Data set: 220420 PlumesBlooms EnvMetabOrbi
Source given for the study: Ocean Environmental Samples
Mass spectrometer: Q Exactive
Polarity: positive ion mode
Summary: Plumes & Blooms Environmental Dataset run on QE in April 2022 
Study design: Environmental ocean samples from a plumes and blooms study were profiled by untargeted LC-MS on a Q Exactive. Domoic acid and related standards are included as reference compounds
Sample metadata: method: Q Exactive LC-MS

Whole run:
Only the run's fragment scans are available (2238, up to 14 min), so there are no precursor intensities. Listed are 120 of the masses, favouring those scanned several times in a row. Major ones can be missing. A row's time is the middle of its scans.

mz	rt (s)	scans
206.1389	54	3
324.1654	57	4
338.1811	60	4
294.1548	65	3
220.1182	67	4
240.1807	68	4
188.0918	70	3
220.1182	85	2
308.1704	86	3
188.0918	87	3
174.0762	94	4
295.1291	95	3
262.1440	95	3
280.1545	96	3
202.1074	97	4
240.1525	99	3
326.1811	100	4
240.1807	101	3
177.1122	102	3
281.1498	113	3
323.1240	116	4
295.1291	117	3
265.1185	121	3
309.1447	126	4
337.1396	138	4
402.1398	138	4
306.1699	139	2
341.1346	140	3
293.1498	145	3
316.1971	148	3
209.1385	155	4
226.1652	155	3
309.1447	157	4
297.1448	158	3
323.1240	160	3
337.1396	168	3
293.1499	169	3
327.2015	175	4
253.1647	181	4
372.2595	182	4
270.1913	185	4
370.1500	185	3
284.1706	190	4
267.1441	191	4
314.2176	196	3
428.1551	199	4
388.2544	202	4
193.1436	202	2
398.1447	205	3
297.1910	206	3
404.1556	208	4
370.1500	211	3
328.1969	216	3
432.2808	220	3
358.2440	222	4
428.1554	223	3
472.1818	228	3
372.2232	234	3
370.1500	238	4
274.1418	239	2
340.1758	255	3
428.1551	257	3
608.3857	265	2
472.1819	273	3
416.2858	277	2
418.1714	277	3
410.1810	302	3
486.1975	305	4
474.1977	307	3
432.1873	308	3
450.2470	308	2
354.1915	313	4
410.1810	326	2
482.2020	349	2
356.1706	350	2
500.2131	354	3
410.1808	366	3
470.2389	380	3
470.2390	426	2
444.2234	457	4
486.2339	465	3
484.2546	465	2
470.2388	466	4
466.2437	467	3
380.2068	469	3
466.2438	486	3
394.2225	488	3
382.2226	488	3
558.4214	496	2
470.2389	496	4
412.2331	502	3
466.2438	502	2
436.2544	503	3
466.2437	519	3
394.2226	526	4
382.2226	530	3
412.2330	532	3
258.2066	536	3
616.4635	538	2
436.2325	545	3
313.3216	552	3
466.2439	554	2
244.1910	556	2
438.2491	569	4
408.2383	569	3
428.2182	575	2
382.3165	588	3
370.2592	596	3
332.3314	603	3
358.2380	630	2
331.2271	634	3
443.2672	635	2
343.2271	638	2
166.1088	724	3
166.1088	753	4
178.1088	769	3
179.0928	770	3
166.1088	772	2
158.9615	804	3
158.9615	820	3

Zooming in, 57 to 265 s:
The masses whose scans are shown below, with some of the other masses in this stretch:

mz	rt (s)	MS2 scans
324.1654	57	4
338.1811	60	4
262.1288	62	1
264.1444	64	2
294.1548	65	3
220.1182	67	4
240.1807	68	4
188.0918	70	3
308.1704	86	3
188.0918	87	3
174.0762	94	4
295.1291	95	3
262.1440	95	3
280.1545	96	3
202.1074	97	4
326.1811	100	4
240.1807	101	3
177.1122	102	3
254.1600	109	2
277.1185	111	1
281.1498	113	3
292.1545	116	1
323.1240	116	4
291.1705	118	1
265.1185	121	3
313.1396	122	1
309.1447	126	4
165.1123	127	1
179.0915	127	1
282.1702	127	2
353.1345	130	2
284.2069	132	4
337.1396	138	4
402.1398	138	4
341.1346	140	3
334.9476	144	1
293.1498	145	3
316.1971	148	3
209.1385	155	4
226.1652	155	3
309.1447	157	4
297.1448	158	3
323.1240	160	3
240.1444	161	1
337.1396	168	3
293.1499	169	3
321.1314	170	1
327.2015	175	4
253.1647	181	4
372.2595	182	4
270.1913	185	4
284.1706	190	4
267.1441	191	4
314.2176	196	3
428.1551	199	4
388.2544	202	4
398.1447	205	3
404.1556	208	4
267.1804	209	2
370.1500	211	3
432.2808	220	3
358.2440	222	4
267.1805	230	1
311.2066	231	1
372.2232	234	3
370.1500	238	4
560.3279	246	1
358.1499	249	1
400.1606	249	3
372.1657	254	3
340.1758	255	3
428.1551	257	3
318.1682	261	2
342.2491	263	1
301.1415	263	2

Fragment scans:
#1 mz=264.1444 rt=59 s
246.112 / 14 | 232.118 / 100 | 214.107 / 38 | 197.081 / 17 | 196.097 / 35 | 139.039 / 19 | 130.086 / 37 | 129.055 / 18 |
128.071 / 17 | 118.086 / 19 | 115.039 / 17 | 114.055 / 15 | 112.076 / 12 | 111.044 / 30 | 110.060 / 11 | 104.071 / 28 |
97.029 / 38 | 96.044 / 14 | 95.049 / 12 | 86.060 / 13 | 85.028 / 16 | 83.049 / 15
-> Ion formula C11H22NO6+; adduct and structure open. Estimated probability 0.91.
Annotated peaks:
  m/z 232.118 C10H18NO5+
  m/z 214.107 C10H16NO4+
  m/z 197.081 C10H13O4+
  m/z 196.097 C10H14NO3+
  m/z 139.039 C7H7O3+
  m/z 130.086 C6H12NO2+
  m/z 129.055 C6H9O3+
  m/z 128.071 C6H10NO2+
  m/z 118.086 C5H12NO2+
  m/z 115.039 C5H7O3+
  m/z 114.055 C5H8NO2+
  m/z 112.076 C6H10NO+
  m/z 111.044 C6H7O2+
  m/z 110.060 C6H8NO+
  m/z 104.071 C4H10NO2+
  m/z 97.029 C5H5O2+
  m/z 96.044 C5H6NO+
  m/z 95.049 C6H7O+
  m/z 86.060 C4H8NO+
  m/z 85.028 C4H5O2+
  m/z 83.049 C5H7O+

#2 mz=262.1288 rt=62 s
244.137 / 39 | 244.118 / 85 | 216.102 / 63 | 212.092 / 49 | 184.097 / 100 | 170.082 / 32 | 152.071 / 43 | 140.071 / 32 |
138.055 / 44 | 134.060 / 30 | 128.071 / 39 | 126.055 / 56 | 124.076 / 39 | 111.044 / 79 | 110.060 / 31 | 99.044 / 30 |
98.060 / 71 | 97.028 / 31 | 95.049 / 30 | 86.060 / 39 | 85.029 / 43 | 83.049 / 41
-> Ion formula C11H20NO6+; adduct and structure open. Estimated probability 1.00.
Annotated peaks:
  m/z 244.118 C11H18NO5+
  m/z 212.092 C10H14NO4+
  m/z 184.097 C9H14NO3+
  m/z 170.082 C8H12NO3+
  m/z 152.071 C8H10NO2+
  m/z 140.071 C7H10NO2+
  m/z 138.055 C7H8NO2+
  m/z 134.060 C8H8NO+
  m/z 128.071 C6H10NO2+
  m/z 126.055 C6H8NO2+
  m/z 124.076 C7H10NO+
  m/z 111.044 C6H7O2+
  m/z 110.060 C6H8NO+
  m/z 99.044 C5H7O2+
  m/z 98.060 C5H8NO+
  m/z 97.028 C5H5O2+
  m/z 95.049 C6H7O+
  m/z 86.060 C4H8NO+
  m/z 85.029 C4H5O2+
  m/z 83.049 C5H7O+

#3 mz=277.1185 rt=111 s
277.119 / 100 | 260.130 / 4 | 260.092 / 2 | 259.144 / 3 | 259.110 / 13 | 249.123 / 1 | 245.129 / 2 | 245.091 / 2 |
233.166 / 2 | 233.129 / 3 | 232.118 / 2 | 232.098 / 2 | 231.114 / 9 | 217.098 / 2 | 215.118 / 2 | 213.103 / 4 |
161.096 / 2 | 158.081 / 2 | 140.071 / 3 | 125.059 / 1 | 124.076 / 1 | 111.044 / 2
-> Ion formula C14H17N2O4+; adduct and structure open.

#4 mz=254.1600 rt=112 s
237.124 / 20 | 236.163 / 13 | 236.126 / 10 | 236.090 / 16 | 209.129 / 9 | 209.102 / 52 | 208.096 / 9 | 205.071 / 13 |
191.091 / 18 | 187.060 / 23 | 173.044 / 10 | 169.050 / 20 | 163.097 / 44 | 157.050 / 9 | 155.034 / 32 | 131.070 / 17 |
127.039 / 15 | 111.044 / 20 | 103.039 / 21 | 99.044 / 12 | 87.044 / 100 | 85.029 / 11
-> Best ion formula, uncertain: C10H24NO6+. Estimated probability 0.59.
Annotated peaks:
  m/z 209.102 C8H17O6+
  m/z 191.091 C8H15O5+
  m/z 163.097 C7H15O4+
  m/z 131.070 C6H11O3+
  m/z 127.039 C6H7O3+
  m/z 111.044 C6H7O2+
  m/z 103.039 C4H7O3+
  m/z 99.044 C5H7O2+
  m/z 87.044 C4H7O2+
  m/z 85.029 C4H5O2+

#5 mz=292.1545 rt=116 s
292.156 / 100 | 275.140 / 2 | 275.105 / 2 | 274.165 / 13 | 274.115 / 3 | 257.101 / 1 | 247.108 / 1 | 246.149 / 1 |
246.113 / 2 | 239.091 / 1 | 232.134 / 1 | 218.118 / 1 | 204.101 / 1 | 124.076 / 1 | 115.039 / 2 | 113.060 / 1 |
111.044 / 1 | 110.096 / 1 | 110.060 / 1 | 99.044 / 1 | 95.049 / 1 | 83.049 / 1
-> Best ion formula, uncertain: C16H22NO4+.

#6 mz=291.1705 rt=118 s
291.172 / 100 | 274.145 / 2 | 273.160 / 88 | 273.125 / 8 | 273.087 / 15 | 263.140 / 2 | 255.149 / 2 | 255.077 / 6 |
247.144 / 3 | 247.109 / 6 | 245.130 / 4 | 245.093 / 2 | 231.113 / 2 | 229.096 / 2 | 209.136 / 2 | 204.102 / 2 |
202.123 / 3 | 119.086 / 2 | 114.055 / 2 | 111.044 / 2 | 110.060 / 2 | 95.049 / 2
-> Likely formula C16H22N2O3 ([M+H]+, ion C16H23N2O3+). Estimated probability 0.77.
Annotated peaks:
  m/z 291.172 C16H23N2O3+ precursor
  m/z 273.160 C16H21N2O2+
  m/z 247.109 C13H15N2O3+
Ranked candidates for C16H22N2O3 [M+H]+:
  Procaterol, CCC(NC(C)C)C(O)c1ccc(O)c2nc(O)ccc12 (13%)
  none of these (87%)

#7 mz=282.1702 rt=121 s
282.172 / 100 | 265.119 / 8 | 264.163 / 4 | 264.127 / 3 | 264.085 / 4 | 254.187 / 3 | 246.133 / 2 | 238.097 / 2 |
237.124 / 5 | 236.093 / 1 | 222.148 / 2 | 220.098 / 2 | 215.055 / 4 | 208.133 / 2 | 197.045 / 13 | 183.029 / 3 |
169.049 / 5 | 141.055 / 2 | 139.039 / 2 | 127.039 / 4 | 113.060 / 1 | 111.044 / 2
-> Ion formula C15H24NO4+; adduct and structure open.

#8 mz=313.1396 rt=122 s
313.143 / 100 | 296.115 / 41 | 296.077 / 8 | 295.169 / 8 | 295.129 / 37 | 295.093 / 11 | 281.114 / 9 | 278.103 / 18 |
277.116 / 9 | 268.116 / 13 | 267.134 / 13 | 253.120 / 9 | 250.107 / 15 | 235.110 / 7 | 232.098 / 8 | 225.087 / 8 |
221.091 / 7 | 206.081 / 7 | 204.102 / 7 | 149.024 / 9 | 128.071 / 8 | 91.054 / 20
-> Precursor loses H2O to 295.129, CH4O to 281.114, H2O + NH3 to 278.103, CH2O2 to 267.134. Fragments with one fitting formula: 128.071 C6H10NO2+, 91.054 C7H7+. Possible markers: 91.054 (benzyl or tropylium).

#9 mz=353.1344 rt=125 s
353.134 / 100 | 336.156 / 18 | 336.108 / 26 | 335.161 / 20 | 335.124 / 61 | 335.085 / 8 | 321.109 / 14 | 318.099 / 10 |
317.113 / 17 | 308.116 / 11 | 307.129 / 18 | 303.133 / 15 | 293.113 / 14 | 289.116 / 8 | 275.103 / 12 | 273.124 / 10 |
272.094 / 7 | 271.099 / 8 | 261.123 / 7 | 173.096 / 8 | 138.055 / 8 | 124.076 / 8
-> Best ion formula, uncertain: C16H21N2O7+. Estimated probability 0.88.
Annotated peaks:
  m/z 353.134 C16H21N2O7+ precursor
  m/z 336.108 C16H18NO7+
  m/z 335.124 C16H19N2O6+
  m/z 321.109 C15H17N2O6+
  m/z 317.113 C16H17N2O5+
  m/z 307.129 C15H19N2O5+
  m/z 293.113 C14H17N2O5+
  m/z 289.116 C12H19NO7+•
  m/z 275.103 C14H15N2O4+
  m/z 273.124 C15H17N2O3+
  m/z 261.123 C14H17N2O3+
  m/z 173.096 C12H13O+
  m/z 138.055 C7H8NO2+
  m/z 124.076 C7H10NO+

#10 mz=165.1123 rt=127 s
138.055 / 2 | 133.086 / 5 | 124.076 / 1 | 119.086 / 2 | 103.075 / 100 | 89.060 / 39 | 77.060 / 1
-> [M+H]+ of C7H16O4, probably Triethylene glycol monomethyl ether, COCCOCCOCCO. Estimated probability 0.74. Likely class: Organooxygen compounds.
Annotated peaks:
  m/z 133.086 C6H13O3+
  m/z 103.075 C5H11O2+
  m/z 89.060 C4H9O2+
Ranked candidates for C7H16O4 [M+H]+:
  Triethylene glycol monomethyl ether, COCCOCCOCCO (74%)
  none of these (26%)

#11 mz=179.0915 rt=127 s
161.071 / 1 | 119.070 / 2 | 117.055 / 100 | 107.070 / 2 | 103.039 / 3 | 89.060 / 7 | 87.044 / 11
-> Likely formula C7H14O5 ([M+H]+, ion C7H15O5+). Estimated probability 1.00.
Annotated peaks:
  m/z 117.055 C5H9O3+
  m/z 89.060 C4H9O2+
  m/z 87.044 C4H7O2+
Ranked candidates for C7H14O5 [M+H]+:
  2-(2-hydroxyethoxy)ethyl 2-methoxyacetate, COCC(=O)OCCOCCO (17%)
  none of these (83%)

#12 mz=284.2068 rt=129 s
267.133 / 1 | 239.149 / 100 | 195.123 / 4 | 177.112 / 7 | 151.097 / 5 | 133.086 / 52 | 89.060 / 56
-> Tentatively 3,6,9,12,15-Pentaoxaheptadecan-1-ol, CCOCCOCCOCCOCCOCCO (C12H26O6, [M+NH4]+). Estimated probability 0.55.
Annotated peaks:
  m/z 239.149 C10H23O6+
  m/z 151.097 C6H15O4+
  m/z 133.086 C6H13O3+
  m/z 89.060 C4H9O2+
Ranked candidates for C12H26O6 [M+NH4]+:
  3,6,9,12,15-Pentaoxaheptadecan-1-ol, CCOCCOCCOCCOCCOCCO (55%)
  none of these (45%)

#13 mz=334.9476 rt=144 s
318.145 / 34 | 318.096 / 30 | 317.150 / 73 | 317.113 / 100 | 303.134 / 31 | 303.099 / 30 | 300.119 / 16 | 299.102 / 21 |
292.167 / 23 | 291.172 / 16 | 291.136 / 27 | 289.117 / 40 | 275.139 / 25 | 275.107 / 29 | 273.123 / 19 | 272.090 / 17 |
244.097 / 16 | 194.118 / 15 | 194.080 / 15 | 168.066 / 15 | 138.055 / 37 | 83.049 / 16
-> Fragments with one fitting formula: 83.049 C5H7O+.

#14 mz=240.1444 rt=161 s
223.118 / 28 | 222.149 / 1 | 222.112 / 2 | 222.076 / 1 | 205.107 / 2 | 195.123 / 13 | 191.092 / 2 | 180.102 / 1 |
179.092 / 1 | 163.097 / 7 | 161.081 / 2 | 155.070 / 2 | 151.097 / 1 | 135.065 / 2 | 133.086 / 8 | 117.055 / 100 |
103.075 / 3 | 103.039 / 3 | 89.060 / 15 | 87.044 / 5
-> Ion formula C9H22NO6+; adduct and structure open. Estimated probability 1.00. Likely class: Carboxylic acids and derivatives.
Annotated peaks:
  m/z 223.118 C9H19O6+
  m/z 195.123 C8H19O5+
  m/z 163.097 C7H15O4+
  m/z 133.086 C6H13O3+
  m/z 117.055 C5H9O3+
  m/z 89.060 C4H9O2+
  m/z 87.044 C4H7O2+

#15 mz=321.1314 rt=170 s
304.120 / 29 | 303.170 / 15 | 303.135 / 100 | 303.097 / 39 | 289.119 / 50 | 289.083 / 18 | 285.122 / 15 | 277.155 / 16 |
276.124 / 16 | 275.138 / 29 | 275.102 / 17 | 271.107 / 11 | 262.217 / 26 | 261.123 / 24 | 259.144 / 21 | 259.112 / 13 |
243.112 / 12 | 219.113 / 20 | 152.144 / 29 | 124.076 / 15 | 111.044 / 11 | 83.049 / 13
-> Best ion formula, uncertain: C15H22NaO6+. The call may need more than this one scan.

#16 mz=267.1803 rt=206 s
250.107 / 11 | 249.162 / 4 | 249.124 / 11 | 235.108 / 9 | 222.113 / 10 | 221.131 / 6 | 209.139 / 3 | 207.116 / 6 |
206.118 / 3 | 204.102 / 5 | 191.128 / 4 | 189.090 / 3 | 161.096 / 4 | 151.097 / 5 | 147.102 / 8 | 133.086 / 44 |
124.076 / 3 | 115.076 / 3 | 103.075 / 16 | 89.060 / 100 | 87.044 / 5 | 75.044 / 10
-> Likely formula C12H26O6 ([M+H]+, ion C12H27O6+). Estimated probability 0.97.
Annotated peaks:
  m/z 191.128 C9H19O4+
  m/z 151.097 C6H15O4+
  m/z 147.102 C7H15O3+
  m/z 133.086 C6H13O3+
  m/z 103.075 C5H11O2+
  m/z 89.060 C4H9O2+
  m/z 87.044 C4H7O2+
  m/z 75.044 C3H7O2+

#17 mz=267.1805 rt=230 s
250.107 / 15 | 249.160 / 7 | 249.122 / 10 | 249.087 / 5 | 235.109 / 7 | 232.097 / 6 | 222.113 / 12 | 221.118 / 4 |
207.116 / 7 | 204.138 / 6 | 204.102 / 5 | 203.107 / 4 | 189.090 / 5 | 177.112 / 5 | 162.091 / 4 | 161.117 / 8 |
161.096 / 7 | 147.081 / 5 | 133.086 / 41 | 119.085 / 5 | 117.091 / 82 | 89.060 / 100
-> Likely formula C12H26O6 ([M+H]+, ion C12H27O6+). Estimated probability 0.99. Likely class: Organooxygen compounds.
Annotated peaks:
  m/z 177.112 C8H17O4+
  m/z 161.117 C8H17O3+
  m/z 133.086 C6H13O3+
  m/z 119.085 C9H11+
  m/z 117.091 C6H13O2+
  m/z 89.060 C4H9O2+
Ranked candidates for C12H26O6 [M+H]+:
  3,6,9,12,15-Pentaoxaheptadecan-1-ol, CCOCCOCCOCCOCCOCCO (16%)
  none of these (84%)

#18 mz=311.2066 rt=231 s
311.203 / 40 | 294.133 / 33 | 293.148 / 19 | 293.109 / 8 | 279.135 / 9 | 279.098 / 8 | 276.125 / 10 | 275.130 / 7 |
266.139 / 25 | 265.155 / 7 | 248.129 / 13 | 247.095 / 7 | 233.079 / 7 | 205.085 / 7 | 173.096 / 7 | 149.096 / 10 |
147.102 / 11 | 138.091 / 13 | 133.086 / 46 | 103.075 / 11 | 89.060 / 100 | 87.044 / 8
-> Likely formula C14H30O7 ([M+H]+, ion C14H31O7+). Estimated probability 0.92.
Annotated peaks:
  m/z 149.096 C10H13O+
  m/z 147.102 C7H15O3+
  m/z 133.086 C6H13O3+
  m/z 103.075 C5H11O2+
  m/z 89.060 C4H9O2+
  m/z 87.044 C4H7O2+
Ranked candidates for C14H30O7 [M+H]+:
  CCC(CO)(CO)COCCOCCOCCOCCO (22%)
  none of these (78%)

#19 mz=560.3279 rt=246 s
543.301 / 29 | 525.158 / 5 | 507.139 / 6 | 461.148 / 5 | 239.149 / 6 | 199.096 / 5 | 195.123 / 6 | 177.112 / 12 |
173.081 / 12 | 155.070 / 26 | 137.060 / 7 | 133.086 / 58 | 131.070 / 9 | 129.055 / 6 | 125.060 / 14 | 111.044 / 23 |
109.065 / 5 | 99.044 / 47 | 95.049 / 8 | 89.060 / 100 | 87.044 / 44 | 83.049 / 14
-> Likely formula C24H46O13 ([M+NH4]+, ion C24H50NO13+). Estimated probability 0.95.
Annotated peaks:
  m/z 543.301 C24H47O13+
  m/z 239.149 C10H23O6+
  m/z 199.096 C10H15O4+
  m/z 195.123 C8H19O5+
  m/z 177.112 C8H17O4+
  m/z 173.081 C8H13O4+
  m/z 155.070 C8H11O3+
  m/z 137.060 C8H9O2+
  m/z 133.086 C6H13O3+
  m/z 131.070 C6H11O3+
  m/z 129.055 C6H9O3+
  m/z 125.060 C7H9O2+
  m/z 111.044 C6H7O2+
  m/z 109.065 C7H9O+
  m/z 99.044 C5H7O2+
  m/z 95.049 C6H7O+
  m/z 89.060 C4H9O2+
  m/z 87.044 C4H7O2+
  m/z 83.049 C5H7O+

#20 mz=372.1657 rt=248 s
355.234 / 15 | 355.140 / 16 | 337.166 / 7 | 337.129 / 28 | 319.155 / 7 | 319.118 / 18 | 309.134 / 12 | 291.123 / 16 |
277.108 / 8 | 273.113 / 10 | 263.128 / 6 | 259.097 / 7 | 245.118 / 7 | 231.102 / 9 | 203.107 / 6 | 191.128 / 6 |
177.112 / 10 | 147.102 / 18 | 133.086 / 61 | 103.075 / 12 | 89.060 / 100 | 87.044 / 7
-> Likely formula C17H22O8 ([M+NH4]+, ion C17H26NO8+). Estimated probability 0.90.
Annotated peaks:
  m/z 355.140 C17H23O8+
  m/z 337.129 C17H21O7+
  m/z 319.118 C17H19O6+
  m/z 309.134 C16H21O6+
  m/z 291.123 C16H19O5+
  m/z 277.108 C15H17O5+
  m/z 273.113 C16H17O4+
  m/z 263.128 C15H19O4+
  m/z 259.097 C15H15O4+
  m/z 245.118 C15H17O3+
  m/z 231.102 C14H15O3+
  m/z 203.107 C13H15O2+
  m/z 191.128 C9H19O4+
  m/z 177.112 C8H17O4+
  m/z 147.102 C7H15O3+
  m/z 133.086 C6H13O3+
  m/z 103.075 C5H11O2+
  m/z 89.060 C4H9O2+
  m/z 87.044 C4H7O2+

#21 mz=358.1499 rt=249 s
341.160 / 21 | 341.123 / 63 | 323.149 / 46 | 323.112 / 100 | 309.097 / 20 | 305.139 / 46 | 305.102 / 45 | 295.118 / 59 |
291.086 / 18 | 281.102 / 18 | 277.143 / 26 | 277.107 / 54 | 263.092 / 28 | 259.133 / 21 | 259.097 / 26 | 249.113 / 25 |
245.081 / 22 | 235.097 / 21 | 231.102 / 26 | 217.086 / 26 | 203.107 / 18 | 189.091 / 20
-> Likely formula C16H20O8 ([M+NH4]+, ion C16H24NO8+). Estimated probability 0.96.
Annotated peaks:
  m/z 341.123 C16H21O8+
  m/z 323.112 C16H19O7+
  m/z 309.097 C15H17O7+
  m/z 305.102 C16H17O6+
  m/z 295.118 C15H19O6+
  m/z 291.086 C15H15O6+
  m/z 281.102 C14H17O6+
  m/z 277.107 C15H17O5+
  m/z 263.092 C14H15O5+
  m/z 259.097 C15H15O4+
  m/z 249.113 C14H17O4+
  m/z 245.081 C14H13O4+
  m/z 235.097 C13H15O4+
  m/z 231.102 C14H15O3+
  m/z 217.086 C13H13O3+
  m/z 203.107 C13H15O2+
  m/z 189.091 C12H13O2+

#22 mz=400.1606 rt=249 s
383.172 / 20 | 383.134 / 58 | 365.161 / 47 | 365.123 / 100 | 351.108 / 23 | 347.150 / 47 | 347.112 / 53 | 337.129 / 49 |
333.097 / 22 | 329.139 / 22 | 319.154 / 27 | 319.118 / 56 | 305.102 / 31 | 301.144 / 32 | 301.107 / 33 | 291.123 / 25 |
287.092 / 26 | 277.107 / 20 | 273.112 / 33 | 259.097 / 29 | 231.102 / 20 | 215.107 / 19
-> Likely formula C18H22O9 ([M+NH4]+, ion C18H26NO9+). Estimated probability 0.98.
Annotated peaks:
  m/z 383.134 C18H23O9+
  m/z 365.123 C18H21O8+
  m/z 351.108 C17H19O8+
  m/z 347.112 C18H19O7+
  m/z 337.129 C17H21O7+
  m/z 333.097 C17H17O7+
  m/z 319.118 C17H19O6+
  m/z 305.102 C16H17O6+
  m/z 301.107 C17H17O5+
  m/z 291.123 C16H19O5+
  m/z 287.092 C16H15O5+
  m/z 277.107 C15H17O5+
  m/z 273.112 C16H17O4+
  m/z 259.097 C15H15O4+
  m/z 231.102 C14H15O3+
  m/z 215.107 C14H15O2+

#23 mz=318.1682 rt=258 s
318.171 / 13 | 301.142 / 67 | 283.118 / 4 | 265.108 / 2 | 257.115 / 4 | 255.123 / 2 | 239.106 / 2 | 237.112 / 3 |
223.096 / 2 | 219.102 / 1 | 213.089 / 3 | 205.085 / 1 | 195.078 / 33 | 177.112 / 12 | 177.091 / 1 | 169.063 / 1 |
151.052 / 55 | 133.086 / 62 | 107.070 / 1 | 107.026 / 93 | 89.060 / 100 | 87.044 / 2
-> Tentatively OCCOCCOCCOCCOCCOCCCl (C12H25ClO6, [M+NH4]+). Estimated probability 0.56.
Annotated peaks:
  m/z 318.171 C12H29ClNO6+ precursor
  m/z 301.142 C12H26ClO6+
  m/z 151.052 C6H12ClO2+
  m/z 133.086 C6H13O3+
  m/z 107.026 C4H8ClO+
  m/z 89.060 C4H9O2+
Ranked candidates for C12H25ClO6 [M+NH4]+:
  OCCOCCOCCOCCOCCOCCCl (56%)
  none of these (44%)

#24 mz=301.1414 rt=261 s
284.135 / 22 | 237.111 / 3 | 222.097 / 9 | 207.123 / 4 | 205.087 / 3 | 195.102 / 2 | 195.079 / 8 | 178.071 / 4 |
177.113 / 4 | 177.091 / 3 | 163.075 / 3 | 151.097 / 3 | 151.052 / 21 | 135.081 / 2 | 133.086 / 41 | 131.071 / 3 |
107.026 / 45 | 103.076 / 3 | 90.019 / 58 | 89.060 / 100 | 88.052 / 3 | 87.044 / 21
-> Elutes with scan 23, and together they fit one molecule, C12H25ClO6, as [M+NH4]+ there and [M+H]+ here. So this ion is probably C12H26ClO6+.
Annotated peaks:
  m/z 207.123 C9H19O5+
  m/z 195.079 C8H16ClO3+
  m/z 177.113 C8H17O4+
  m/z 151.052 C6H12ClO2+
  m/z 133.086 C6H13O3+
  m/z 107.026 C4H8ClO+
  m/z 89.060 C4H9O2+
  m/z 87.044 C4H7O2+
Ranked candidates for C12H25ClO6 [M+H]+:
  OCCOCCOCCOCCOCCOCCCl (48%)
  none of these (52%)

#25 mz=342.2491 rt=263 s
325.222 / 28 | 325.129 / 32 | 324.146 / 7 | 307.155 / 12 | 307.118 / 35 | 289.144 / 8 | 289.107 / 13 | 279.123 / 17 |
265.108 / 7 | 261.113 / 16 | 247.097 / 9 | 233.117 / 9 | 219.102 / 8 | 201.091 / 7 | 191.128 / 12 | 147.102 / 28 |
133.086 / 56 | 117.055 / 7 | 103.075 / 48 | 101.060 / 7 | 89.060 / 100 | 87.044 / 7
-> Likely formula C15H32O7 ([M+NH4]+, ion C15H36NO7+). Estimated probability 0.98.
Annotated peaks:
  m/z 325.222 C15H33O7+
  m/z 147.102 C7H15O3+
  m/z 133.086 C6H13O3+
  m/z 117.055 C5H9O3+
  m/z 103.075 C5H11O2+
  m/z 101.060 C5H9O2+
  m/z 89.060 C4H9O2+
  m/z 87.044 C4H7O2+

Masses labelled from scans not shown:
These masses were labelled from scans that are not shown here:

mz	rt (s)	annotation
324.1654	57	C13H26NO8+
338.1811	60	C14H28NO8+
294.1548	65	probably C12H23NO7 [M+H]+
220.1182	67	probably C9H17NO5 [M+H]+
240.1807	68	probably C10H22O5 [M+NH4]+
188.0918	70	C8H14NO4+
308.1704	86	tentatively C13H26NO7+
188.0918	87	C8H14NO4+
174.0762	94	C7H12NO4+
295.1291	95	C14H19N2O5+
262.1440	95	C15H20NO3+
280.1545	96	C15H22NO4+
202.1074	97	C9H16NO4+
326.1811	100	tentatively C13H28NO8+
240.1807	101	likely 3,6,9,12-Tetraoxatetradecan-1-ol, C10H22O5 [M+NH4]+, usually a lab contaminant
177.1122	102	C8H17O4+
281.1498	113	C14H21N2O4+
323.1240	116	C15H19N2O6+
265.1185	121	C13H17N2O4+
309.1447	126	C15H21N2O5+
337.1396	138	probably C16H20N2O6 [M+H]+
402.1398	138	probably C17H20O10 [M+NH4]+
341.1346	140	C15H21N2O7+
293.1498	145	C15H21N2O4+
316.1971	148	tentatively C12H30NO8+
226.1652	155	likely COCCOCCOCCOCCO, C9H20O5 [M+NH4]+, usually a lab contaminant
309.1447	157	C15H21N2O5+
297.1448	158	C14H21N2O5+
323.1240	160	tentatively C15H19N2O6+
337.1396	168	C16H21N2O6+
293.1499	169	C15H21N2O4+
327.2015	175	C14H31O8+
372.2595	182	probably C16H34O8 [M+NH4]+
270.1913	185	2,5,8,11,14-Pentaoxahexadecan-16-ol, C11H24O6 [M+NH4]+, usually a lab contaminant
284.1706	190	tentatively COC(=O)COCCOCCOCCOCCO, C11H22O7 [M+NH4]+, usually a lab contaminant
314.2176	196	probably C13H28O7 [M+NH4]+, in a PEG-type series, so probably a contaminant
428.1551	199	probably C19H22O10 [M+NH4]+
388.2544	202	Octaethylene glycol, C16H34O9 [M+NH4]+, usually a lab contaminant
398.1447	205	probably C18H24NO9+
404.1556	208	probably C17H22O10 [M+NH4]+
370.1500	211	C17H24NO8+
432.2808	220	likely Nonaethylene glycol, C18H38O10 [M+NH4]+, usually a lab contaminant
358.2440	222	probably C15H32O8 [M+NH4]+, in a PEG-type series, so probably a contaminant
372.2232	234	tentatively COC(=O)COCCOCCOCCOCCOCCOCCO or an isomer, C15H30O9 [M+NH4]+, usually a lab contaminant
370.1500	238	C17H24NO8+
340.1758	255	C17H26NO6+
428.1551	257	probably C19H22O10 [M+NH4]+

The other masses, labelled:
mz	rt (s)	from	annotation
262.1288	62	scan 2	C11H20NO6+
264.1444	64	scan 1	C11H22NO6+
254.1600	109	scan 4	tentatively C10H24NO6+
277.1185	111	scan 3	probably C14H17N2O4+
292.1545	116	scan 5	tentatively C16H22NO4+
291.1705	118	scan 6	probably C16H22N2O3 [M+H]+
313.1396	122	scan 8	unknown
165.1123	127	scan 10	likely Triethylene glycol monomethyl ether, C7H16O4 [M+H]+, usually a lab contaminant
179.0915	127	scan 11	probably C7H14O5 [M+H]+
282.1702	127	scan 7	probably C15H24NO4+
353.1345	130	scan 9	tentatively C16H21N2O7+
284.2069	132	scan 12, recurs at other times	tentatively 3,6,9,12,15-Pentaoxaheptadecan-1-ol, C12H26O6 [M+NH4]+, usually a lab contaminant (perhaps background, or a peak's tail)
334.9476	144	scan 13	unknown
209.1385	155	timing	probably [M+H]+ of the molecule that gives 226.1652 (likely COCCOCCOCCOCCO), usually a lab contaminant
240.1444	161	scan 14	C9H22NO6+, in a PEG-type series, so probably a contaminant
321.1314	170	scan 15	tentatively C15H22NaO6+
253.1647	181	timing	probably [M+H]+ of the molecule that gives 270.1913 (2,5,8,11,14-Pentaoxahexadecan-16-ol), usually a lab contaminant
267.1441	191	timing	probably [M+H]+ of the molecule that gives 284.1706 (tentatively COC(=O)COCCOCCOCCOCCO), usually a lab contaminant
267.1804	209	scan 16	probably C12H26O6 [M+H]+
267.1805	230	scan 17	probably C12H26O6 [M+H]+
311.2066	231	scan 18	probably C14H30O7 [M+H]+
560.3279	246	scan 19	probably C24H46O13 [M+NH4]+
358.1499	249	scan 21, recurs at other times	probably C16H20O8 [M+NH4]+ (perhaps background, or a peak's tail)
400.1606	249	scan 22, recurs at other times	probably C18H22O9 [M+NH4]+ (perhaps background, or a peak's tail)
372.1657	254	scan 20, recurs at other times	probably C17H22O8 [M+NH4]+ (perhaps background, or a peak's tail)
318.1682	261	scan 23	tentatively OCCOCCOCCOCCOCCOCCCl, C12H25ClO6 [M+NH4]+, usually a lab contaminant
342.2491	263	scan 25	probably C15H32O7 [M+NH4]+
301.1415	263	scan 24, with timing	probably [M+H]+ of the molecule that gives 318.1682 (tentatively OCCOCCOCCOCCOCCOCCCl), usually a lab contaminant

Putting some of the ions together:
- At 155 s, 2 masses probably come from one molecule, likely COCCOCCOCCOCCO (C9H20O5), usually a lab contaminant: 226.1652 [M+NH4]+ and 209.1385 [M+H]+.
- At 185 s, 2 masses probably come from one molecule, 2,5,8,11,14-Pentaoxahexadecan-16-ol (C11H24O6), usually a lab contaminant: 270.1913 [M+NH4]+ and 253.1647 [M+H]+.
- At 190 s, 2 masses probably come from one molecule, tentatively COC(=O)COCCOCCOCCOCCO (C11H22O7), usually a lab contaminant: 284.1706 [M+NH4]+ and 267.1441 [M+H]+.
- At 261 s, 2 masses probably come from one molecule, tentatively OCCOCCOCCOCCOCCOCCCl (C12H25ClO6), usually a lab contaminant: 318.1682 [M+NH4]+ and 301.1415 [M+H]+.